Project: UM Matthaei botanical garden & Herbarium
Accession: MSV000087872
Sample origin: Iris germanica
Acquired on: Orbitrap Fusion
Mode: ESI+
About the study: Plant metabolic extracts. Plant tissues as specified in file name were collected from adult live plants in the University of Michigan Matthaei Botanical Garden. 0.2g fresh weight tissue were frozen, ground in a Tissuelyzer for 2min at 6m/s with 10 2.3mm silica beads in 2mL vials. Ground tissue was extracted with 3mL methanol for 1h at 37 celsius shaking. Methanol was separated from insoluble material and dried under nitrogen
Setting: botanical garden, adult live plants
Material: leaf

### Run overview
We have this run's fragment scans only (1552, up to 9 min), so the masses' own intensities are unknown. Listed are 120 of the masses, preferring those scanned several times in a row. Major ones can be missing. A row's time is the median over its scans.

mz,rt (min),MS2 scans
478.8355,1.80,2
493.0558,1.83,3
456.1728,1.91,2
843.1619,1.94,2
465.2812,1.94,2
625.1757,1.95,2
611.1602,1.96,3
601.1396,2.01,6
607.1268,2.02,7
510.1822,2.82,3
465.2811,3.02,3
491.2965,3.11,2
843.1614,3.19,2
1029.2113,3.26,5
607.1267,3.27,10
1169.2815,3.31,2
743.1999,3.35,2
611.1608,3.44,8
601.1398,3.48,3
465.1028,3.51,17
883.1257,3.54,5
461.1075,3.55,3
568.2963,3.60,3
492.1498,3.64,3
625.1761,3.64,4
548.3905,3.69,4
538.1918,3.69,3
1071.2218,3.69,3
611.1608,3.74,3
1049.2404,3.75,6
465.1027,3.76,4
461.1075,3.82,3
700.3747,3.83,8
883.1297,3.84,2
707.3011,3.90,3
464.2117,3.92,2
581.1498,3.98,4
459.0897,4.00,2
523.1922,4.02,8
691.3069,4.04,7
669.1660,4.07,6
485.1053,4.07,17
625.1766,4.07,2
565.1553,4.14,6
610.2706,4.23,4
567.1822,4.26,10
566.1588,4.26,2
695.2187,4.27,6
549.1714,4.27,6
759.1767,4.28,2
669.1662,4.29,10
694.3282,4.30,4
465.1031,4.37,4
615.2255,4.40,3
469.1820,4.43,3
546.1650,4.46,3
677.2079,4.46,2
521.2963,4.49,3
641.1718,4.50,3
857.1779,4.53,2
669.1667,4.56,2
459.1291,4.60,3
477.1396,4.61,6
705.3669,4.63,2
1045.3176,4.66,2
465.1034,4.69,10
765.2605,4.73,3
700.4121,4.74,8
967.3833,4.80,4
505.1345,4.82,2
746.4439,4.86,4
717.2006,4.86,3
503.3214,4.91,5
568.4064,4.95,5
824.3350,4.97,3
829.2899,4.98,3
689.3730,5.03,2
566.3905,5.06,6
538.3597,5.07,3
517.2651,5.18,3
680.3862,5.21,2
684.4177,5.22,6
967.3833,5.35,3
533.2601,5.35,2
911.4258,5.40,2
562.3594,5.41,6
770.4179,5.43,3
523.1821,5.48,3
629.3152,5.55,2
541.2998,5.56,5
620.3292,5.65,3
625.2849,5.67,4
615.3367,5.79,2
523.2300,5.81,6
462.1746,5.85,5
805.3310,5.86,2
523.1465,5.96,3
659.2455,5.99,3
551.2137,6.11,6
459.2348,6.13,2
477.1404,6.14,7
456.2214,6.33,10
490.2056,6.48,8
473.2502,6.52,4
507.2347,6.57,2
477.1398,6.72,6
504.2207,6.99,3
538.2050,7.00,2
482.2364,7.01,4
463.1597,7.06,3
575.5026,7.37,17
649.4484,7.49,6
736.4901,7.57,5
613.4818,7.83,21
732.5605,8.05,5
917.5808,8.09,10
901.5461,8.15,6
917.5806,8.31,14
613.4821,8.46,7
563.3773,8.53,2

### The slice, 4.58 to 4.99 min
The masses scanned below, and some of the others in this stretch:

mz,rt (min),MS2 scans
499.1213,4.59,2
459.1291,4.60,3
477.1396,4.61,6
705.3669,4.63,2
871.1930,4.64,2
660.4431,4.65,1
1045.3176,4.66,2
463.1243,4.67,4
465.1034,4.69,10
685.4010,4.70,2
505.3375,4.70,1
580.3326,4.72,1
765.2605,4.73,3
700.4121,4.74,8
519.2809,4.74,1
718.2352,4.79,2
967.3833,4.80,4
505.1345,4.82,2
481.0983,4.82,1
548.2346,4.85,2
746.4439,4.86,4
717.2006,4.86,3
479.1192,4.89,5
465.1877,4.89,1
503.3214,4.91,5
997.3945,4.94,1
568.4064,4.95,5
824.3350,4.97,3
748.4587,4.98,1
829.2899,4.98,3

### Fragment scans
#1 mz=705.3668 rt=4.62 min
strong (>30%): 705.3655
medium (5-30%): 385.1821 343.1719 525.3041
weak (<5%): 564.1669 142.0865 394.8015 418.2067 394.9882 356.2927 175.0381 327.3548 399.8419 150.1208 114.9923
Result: C32H58NaO15+; most likely C32H58O15 as [M+Na]+. No structure assigned. Likely class: Prenol lipids. This ion alone may not settle the call.
Peak formulas, by exact mass:
705.3655 C32H58NaO15+ (precursor)
525.3041 C26H46NaO9+
343.1719 C15H28NaO7+

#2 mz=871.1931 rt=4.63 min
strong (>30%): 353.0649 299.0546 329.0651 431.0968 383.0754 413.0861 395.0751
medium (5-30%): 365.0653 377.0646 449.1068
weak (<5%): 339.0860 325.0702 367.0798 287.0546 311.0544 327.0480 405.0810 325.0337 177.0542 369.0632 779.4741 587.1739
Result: Ion formula probably C38H40NaO22+. This ion alone may not settle the call.
Peak formulas, by exact mass:
299.0546 C16H11O6+

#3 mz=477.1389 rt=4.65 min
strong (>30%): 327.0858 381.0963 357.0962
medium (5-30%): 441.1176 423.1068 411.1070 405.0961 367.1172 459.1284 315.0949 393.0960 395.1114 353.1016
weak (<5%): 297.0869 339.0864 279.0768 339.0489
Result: C23H25O11+; most likely C23H24O11 as [M+H]+. No structure assigned. Likely class: Flavonoids.
Peak formulas, by exact mass:
459.1284 C23H23O10+
441.1176 C23H21O9+
423.1068 C23H19O8+
411.1070 C22H19O8+
405.0961 C23H17O7+
395.1114 C22H19O7+
393.0960 C22H17O7+
381.0963 C21H17O7+
367.1172 C21H19O6+
357.0962 C19H17O7+
353.1016 C20H17O6+
327.0858 C18H15O6+

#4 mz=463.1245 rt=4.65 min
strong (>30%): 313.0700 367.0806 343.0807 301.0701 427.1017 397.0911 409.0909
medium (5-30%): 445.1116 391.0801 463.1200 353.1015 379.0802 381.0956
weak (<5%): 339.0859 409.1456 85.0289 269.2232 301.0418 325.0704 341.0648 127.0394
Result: Ion formula C22H23O11+; adduct and structure open. Likely class: Flavonoids.
Peak formulas, by exact mass:
463.1200 C22H23O11+ (precursor)
445.1116 C22H21O10+
427.1017 C22H19O9+
409.0909 C22H17O8+
397.0911 C21H17O8+
391.0801 C22H15O7+
381.0956 C21H17O7+
379.0802 C21H15O7+
367.0806 C20H15O7+
353.1015 C20H17O6+
343.0807 C18H15O7+
313.0700 C17H13O6+
301.0701 C16H13O6+

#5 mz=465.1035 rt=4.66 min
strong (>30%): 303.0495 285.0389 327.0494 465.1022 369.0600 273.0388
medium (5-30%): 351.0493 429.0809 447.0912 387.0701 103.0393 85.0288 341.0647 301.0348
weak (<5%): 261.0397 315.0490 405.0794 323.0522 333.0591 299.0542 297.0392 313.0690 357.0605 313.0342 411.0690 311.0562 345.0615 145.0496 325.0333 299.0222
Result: Ion formula C21H21O12+; adduct and structure open. Likely class: Benzopyrans.
Peak formulas, by exact mass:
465.1022 C21H21O12+ (precursor)
447.0912 C21H19O11+
429.0809 C21H17O10+
387.0701 C19H15O9+
369.0600 C19H13O8+
351.0493 C19H11O7+
341.0647 C18H13O7+
327.0494 C17H11O7+
315.0490 C16H11O7+
303.0495 C15H11O7+
301.0348 C15H9O7+
285.0389 C15H9O6+
273.0388 C14H9O6+
261.0397 C13H9O6+
103.0393 C4H7O3+
85.0288 C4H5O2+

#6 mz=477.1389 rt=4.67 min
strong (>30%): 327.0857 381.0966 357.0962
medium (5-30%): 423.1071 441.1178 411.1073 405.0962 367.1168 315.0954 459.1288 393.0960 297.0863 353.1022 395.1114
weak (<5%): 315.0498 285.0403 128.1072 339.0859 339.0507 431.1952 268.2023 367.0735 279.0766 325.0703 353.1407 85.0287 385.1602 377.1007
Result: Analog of 2-C-beta-Glucofuranosylmangiferin (O=c1c2cc(O)c(O)cc2oc2cc(O)c(C3OC(C(O)CO)C(O)C3O)c(O)c12); mass difference +54.0470, +C4H6. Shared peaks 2, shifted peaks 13. Formula C23H24O11, [M+H]+. The link is tentative.
Peak formulas, by exact mass:
459.1288 C23H23O10+
441.1178 C23H21O9+
423.1071 C23H19O8+
411.1073 C22H19O8+
405.0962 C23H17O7+
395.1114 C22H19O7+
393.0960 C22H17O7+
381.0966 C21H17O7+
377.1007 C22H17O6+
367.1168 C21H19O6+
357.0962 C19H17O7+
353.1022 C20H17O6+
339.0859 C19H15O6+
327.0857 C18H15O6+
285.0403 C15H9O6+
85.0287 C4H5O2+

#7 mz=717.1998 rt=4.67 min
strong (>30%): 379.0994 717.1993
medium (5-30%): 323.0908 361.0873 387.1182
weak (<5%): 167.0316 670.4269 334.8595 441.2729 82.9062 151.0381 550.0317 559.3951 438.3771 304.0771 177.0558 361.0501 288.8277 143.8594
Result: C32H38NaO17+; most likely C32H38O17 as [M+Na]+. No structure assigned. Likely class: Cinnamic acids and derivatives.
Ranked candidates for C32H38O17 [M+Na]+:
13% Securoside A, COc1cc(C=CC(=O)OCC2OC(OC3(CO)OC(CO)C(O)C3OC(=O)C=Cc3ccc(O)c(OC)c3)C(O)C(O)C2O)ccc1O
3% COc1cc(C=CC(=O)OCC2OC(CO)(OC3OC(CO)C(O)C(OC(=O)C=Cc4ccc(O)c(OC)c4)C3O)C(O)C2O)ccc1O
84% not listed
Peak formulas, by exact mass:
717.1993 C32H38NaO17+ (precursor)
379.0994 C16H20NaO9+
361.0873 C25H13O3+
167.0316 C6H8NaO4+

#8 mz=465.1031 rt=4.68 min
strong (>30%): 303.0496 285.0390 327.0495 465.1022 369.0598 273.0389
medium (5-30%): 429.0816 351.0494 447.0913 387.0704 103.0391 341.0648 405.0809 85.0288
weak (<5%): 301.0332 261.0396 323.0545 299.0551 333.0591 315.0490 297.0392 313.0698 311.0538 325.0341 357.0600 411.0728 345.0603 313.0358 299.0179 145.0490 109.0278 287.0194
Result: Ion formula C21H21O12+; adduct and structure open. Likely class: Benzopyrans.
Peak formulas, by exact mass:
465.1022 C21H21O12+ (precursor)
447.0913 C21H19O11+
429.0816 C21H17O10+
405.0809 C19H17O10+
387.0704 C19H15O9+
369.0598 C19H13O8+
351.0494 C19H11O7+
341.0648 C18H13O7+
327.0495 C17H11O7+
323.0545 C18H11O6+
303.0496 C15H11O7+
301.0332 C15H9O7+
285.0390 C15H9O6+
273.0389 C14H9O6+
261.0396 C13H9O6+
103.0391 C4H7O3+
85.0288 C4H5O2+

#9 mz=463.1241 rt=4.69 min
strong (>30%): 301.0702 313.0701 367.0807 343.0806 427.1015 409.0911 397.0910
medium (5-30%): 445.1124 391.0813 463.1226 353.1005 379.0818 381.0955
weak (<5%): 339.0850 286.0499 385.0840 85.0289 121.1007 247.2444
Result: Ion formula C22H23O11+; adduct and structure open. Likely class: Flavonoids.
Peak formulas, by exact mass:
463.1226 C22H23O11+ (precursor)
445.1124 C22H21O10+
427.1015 C22H19O9+
409.0911 C22H17O8+
397.0910 C21H17O8+
391.0813 C22H15O7+
381.0955 C21H17O7+
379.0818 C21H15O7+
367.0807 C20H15O7+
353.1005 C20H17O6+
343.0806 C18H15O7+
313.0701 C17H13O6+
301.0702 C16H13O6+

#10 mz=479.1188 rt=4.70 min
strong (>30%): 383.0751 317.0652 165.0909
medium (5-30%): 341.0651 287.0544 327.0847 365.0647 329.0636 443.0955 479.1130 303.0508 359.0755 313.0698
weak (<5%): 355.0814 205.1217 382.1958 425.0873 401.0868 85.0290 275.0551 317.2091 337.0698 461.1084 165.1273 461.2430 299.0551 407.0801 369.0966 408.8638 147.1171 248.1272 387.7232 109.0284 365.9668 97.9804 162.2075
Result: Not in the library, but it fragments like 6'-O-Acetylmangiferin (CC(=O)OCC1OC(c2c(O)cc3oc4cc(O)c(O)cc4c(=O)c3c2O)C(O)C(O)C1O) offset by +14.0157 = +CH2. (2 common, 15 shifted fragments) That gives C22H22O12 ([M+H]+). The link is tentative.
Peak formulas, by exact mass:
461.1084 C22H21O11+
443.0955 C22H19O10+
425.0873 C22H17O9+
401.0868 C20H17O9+
383.0751 C20H15O8+
365.0647 C20H13O7+
355.0814 C19H15O7+
341.0651 C18H13O7+
337.0698 C19H13O6+
317.0652 C16H13O7+
313.0698 C17H13O6+
303.0508 C15H11O7+
299.0551 C16H11O6+
287.0544 C15H11O6+
275.0551 C14H11O6+
109.0284 C6H5O2+
85.0290 C4H5O2+

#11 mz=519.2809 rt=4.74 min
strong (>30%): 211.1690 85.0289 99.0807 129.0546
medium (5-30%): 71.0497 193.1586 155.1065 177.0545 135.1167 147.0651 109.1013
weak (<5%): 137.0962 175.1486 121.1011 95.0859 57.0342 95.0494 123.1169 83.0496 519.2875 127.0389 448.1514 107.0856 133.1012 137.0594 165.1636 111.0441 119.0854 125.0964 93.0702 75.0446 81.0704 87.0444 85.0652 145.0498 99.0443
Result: Level 3: related to the [M+H-H2O]+ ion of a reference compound, CC1CCC2(O1)C(C)(C)CC(OC1OC(COC3OCC(O)(CO)C3O)C(O)C(O)C1O)CC2(C)O, with +CH2 (+14.0157 Da). 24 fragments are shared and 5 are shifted. Ion formula C25H43O11+. Probably one more CH2 (methylated form or homolog); the site is not known. Treat the relationship as a lead only.
Peak formulas, by exact mass:
211.1690 C13H23O2+
193.1586 C13H21O+
175.1486 C13H19+
165.1636 C12H21+
155.1065 C9H15O2+
147.0651 C6H11O4+
145.0498 C6H9O4+
137.0962 C9H13O+
135.1167 C10H15+
133.1012 C10H13+
129.0546 C6H9O3+
127.0389 C6H7O3+
125.0964 C8H13O+
123.1169 C9H15+
121.1011 C9H13+
119.0854 C9H11+
111.0441 C6H7O2+
109.1013 C8H13+
107.0856 C8H11+
99.0807 C6H11O+
99.0443 C5H7O2+
95.0859 C7H11+
95.0494 C6H7O+
93.0702 C7H9+
87.0444 C4H7O2+
85.0652 C5H9O+
85.0289 C4H5O2+
83.0496 C5H7O+
81.0704 C6H9+
71.0497 C4H7O+

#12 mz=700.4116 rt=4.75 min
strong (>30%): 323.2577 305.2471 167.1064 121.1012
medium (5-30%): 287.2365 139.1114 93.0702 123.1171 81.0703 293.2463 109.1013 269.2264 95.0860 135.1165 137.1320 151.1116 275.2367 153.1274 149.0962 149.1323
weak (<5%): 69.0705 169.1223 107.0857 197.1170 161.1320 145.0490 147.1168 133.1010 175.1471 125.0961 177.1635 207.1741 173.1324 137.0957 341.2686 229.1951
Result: C32H62NO15+; most likely C32H58O15 as [M+NH4]+. No structure assigned. Likely class: Prenol lipids.
Peak formulas, by exact mass:
323.2577 C20H35O3+
305.2471 C20H33O2+
293.2463 C19H33O2+
287.2365 C20H31O+
275.2367 C19H31O+
269.2264 C20H29+
197.1170 C11H17O3+
169.1223 C10H17O2+
167.1064 C10H15O2+
161.1320 C12H17+
153.1274 C10H17O+
151.1116 C10H15O+
149.1323 C11H17+
149.0962 C10H13O+
139.1114 C9H15O+
137.1320 C10H17+
135.1165 C10H15+
123.1171 C9H15+
121.1012 C9H13+
109.1013 C8H13+
107.0857 C8H11+
95.0860 C7H11+
93.0702 C7H9+
81.0703 C6H9+
69.0705 C5H9+

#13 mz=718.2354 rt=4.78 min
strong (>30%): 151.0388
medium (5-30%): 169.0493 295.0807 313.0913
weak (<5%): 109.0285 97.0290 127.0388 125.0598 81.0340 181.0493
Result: Ion formula probably C34H40NO16+.
Peak formulas, by exact mass:
313.0913 C14H17O8+
295.0807 C14H15O7+
169.0493 C8H9O4+
151.0388 C8H7O3+

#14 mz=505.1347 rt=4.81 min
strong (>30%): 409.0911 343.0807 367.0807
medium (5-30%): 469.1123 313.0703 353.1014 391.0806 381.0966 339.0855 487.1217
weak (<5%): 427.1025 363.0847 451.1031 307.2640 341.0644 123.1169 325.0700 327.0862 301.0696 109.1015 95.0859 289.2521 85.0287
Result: C24H25O12+; most likely C24H24O12 as [M+H]+. No structure assigned.
Peak formulas, by exact mass:
487.1217 C24H23O11+
469.1123 C24H21O10+
409.0911 C22H17O8+
391.0806 C22H15O7+
381.0966 C21H17O7+
367.0807 C20H15O7+
353.1014 C20H17O6+
343.0807 C18H15O7+
339.0855 C19H15O6+
313.0703 C17H13O6+

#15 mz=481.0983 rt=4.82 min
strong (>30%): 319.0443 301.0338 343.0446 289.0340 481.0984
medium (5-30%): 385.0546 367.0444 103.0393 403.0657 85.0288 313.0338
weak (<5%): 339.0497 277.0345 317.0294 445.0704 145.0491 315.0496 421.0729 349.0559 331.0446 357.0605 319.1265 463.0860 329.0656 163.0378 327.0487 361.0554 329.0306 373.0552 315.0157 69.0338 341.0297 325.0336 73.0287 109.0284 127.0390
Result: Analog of 6'-O-Acetylmangiferin (CC(=O)OCC1OC(c2c(O)cc3oc4cc(O)c(O)cc4c(=O)c3c2O)C(O)C(O)C1O); mass difference +15.9949, +O. (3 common, 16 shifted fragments) Ion C21H21O13+, neutral C21H20O13. Most simply an extra oxygen (hydroxylated or oxidized form), position undetermined. The link is tentative.
Peak formulas, by exact mass:
481.0984 C21H21O13+ (precursor)
463.0860 C21H19O12+
403.0657 C19H15O10+
385.0546 C19H13O9+
367.0444 C19H11O8+
357.0605 C18H13O8+
343.0446 C17H11O8+
339.0497 C18H11O7+
329.0656 C17H13O7+
327.0487 C17H11O7+
319.0443 C15H11O8+
315.0496 C16H11O7+
313.0338 C16H9O7+
301.0338 C15H9O7+
289.0340 C14H9O7+
277.0345 C13H9O7+
109.0284 C6H5O2+
103.0393 C4H7O3+
85.0288 C4H5O2+

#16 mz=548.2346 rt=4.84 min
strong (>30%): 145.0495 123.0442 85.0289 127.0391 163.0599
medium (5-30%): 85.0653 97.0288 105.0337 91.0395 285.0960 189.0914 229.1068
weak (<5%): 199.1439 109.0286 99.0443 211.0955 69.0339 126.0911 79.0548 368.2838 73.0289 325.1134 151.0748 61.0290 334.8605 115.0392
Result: C24H38NO13+; most likely C24H34O13 as [M+NH4]+. No structure assigned. Likely class: Fatty Acyls.
Peak formulas, by exact mass:
285.0960 C13H17O7+
229.1068 C11H17O5+
189.0914 C12H13O2+
163.0599 C6H11O5+
145.0495 C6H9O4+
127.0391 C6H7O3+
123.0442 C7H7O2+
109.0286 C6H5O2+
105.0337 C7H5O+
97.0288 C5H5O2+
91.0395 C3H7O3+
85.0653 C5H9O+
85.0289 C4H5O2+

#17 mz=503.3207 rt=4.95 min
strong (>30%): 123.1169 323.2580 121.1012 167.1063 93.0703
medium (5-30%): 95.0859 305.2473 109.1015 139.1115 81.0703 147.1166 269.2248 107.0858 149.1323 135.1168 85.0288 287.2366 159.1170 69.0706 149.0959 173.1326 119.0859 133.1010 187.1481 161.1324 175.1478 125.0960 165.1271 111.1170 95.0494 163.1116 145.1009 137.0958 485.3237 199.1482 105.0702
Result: Ion formula C26H47O9+; adduct and structure open.
Peak formulas, by exact mass:
323.2580 C20H35O3+
305.2473 C20H33O2+
199.1482 C15H19+
187.1481 C14H19+
175.1478 C13H19+
173.1326 C13H17+
167.1063 C10H15O2+
165.1271 C11H17O+
163.1116 C11H15O+
161.1324 C12H17+
159.1170 C12H15+
149.1323 C11H17+
149.0959 C10H13O+
147.1166 C11H15+
145.1009 C11H13+
139.1115 C9H15O+
137.0958 C9H13O+
135.1168 C10H15+
133.1010 C10H13+
125.0960 C8H13O+
123.1169 C9H15+
121.1012 C9H13+
119.0859 C9H11+
111.1170 C8H15+
109.1015 C8H13+
107.0858 C8H11+
105.0702 C8H9+
95.0859 C7H11+
95.0494 C6H7O+
93.0703 C7H9+
85.0288 C4H5O2+
81.0703 C6H9+
69.0706 C5H9+

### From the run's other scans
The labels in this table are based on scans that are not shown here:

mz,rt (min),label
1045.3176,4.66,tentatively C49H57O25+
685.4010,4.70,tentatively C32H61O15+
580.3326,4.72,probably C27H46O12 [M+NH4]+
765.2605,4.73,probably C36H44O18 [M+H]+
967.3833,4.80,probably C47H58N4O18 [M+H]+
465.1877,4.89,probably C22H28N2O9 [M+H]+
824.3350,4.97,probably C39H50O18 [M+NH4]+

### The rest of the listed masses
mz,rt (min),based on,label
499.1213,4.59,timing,probably [M+Na]+ of the molecule that gives 477.1396 (C23H24O11)
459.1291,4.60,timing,probably [M+H-H2O]+ of the molecule that gives 477.1396 (C23H24O11)
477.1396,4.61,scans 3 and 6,probably C23H24O11 [M+H]+
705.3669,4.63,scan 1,probably C32H58O15 [M+Na]+
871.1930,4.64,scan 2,tentatively C38H40NaO22+
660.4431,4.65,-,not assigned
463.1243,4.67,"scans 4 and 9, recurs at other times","C22H23O11+ (perhaps background, or a peak's tail)"
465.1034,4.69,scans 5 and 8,C21H21O12+
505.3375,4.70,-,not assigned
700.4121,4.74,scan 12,probably C32H58O15 [M+NH4]+
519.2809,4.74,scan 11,C25H43O11+
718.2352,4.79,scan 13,tentatively C34H40NO16+
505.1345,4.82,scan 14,probably C24H24O12 [M+H]+
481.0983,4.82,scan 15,C21H21O13+
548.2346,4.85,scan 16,probably C24H34O13 [M+NH4]+
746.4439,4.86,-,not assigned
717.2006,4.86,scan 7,probably C32H38O17 [M+Na]+
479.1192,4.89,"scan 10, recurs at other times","probably C22H22O12 [M+H]+ (perhaps background, or a peak's tail)"
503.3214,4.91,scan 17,C26H47O9+
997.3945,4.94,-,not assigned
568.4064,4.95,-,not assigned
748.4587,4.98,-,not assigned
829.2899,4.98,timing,probably [M+Na]+ of the molecule that gives 824.3350 (C39H50O18)

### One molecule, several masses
- At 4.61 min, 3 masses probably come from one molecule, C23H24O11: 477.1396 [M+H]+, 499.1213 [M+Na]+ and 459.1291 [M+H-H2O]+.
- At 4.97 min, 2 masses probably come from one molecule, C39H50O18: 824.3350 [M+NH4]+ and 829.2899 [M+Na]+.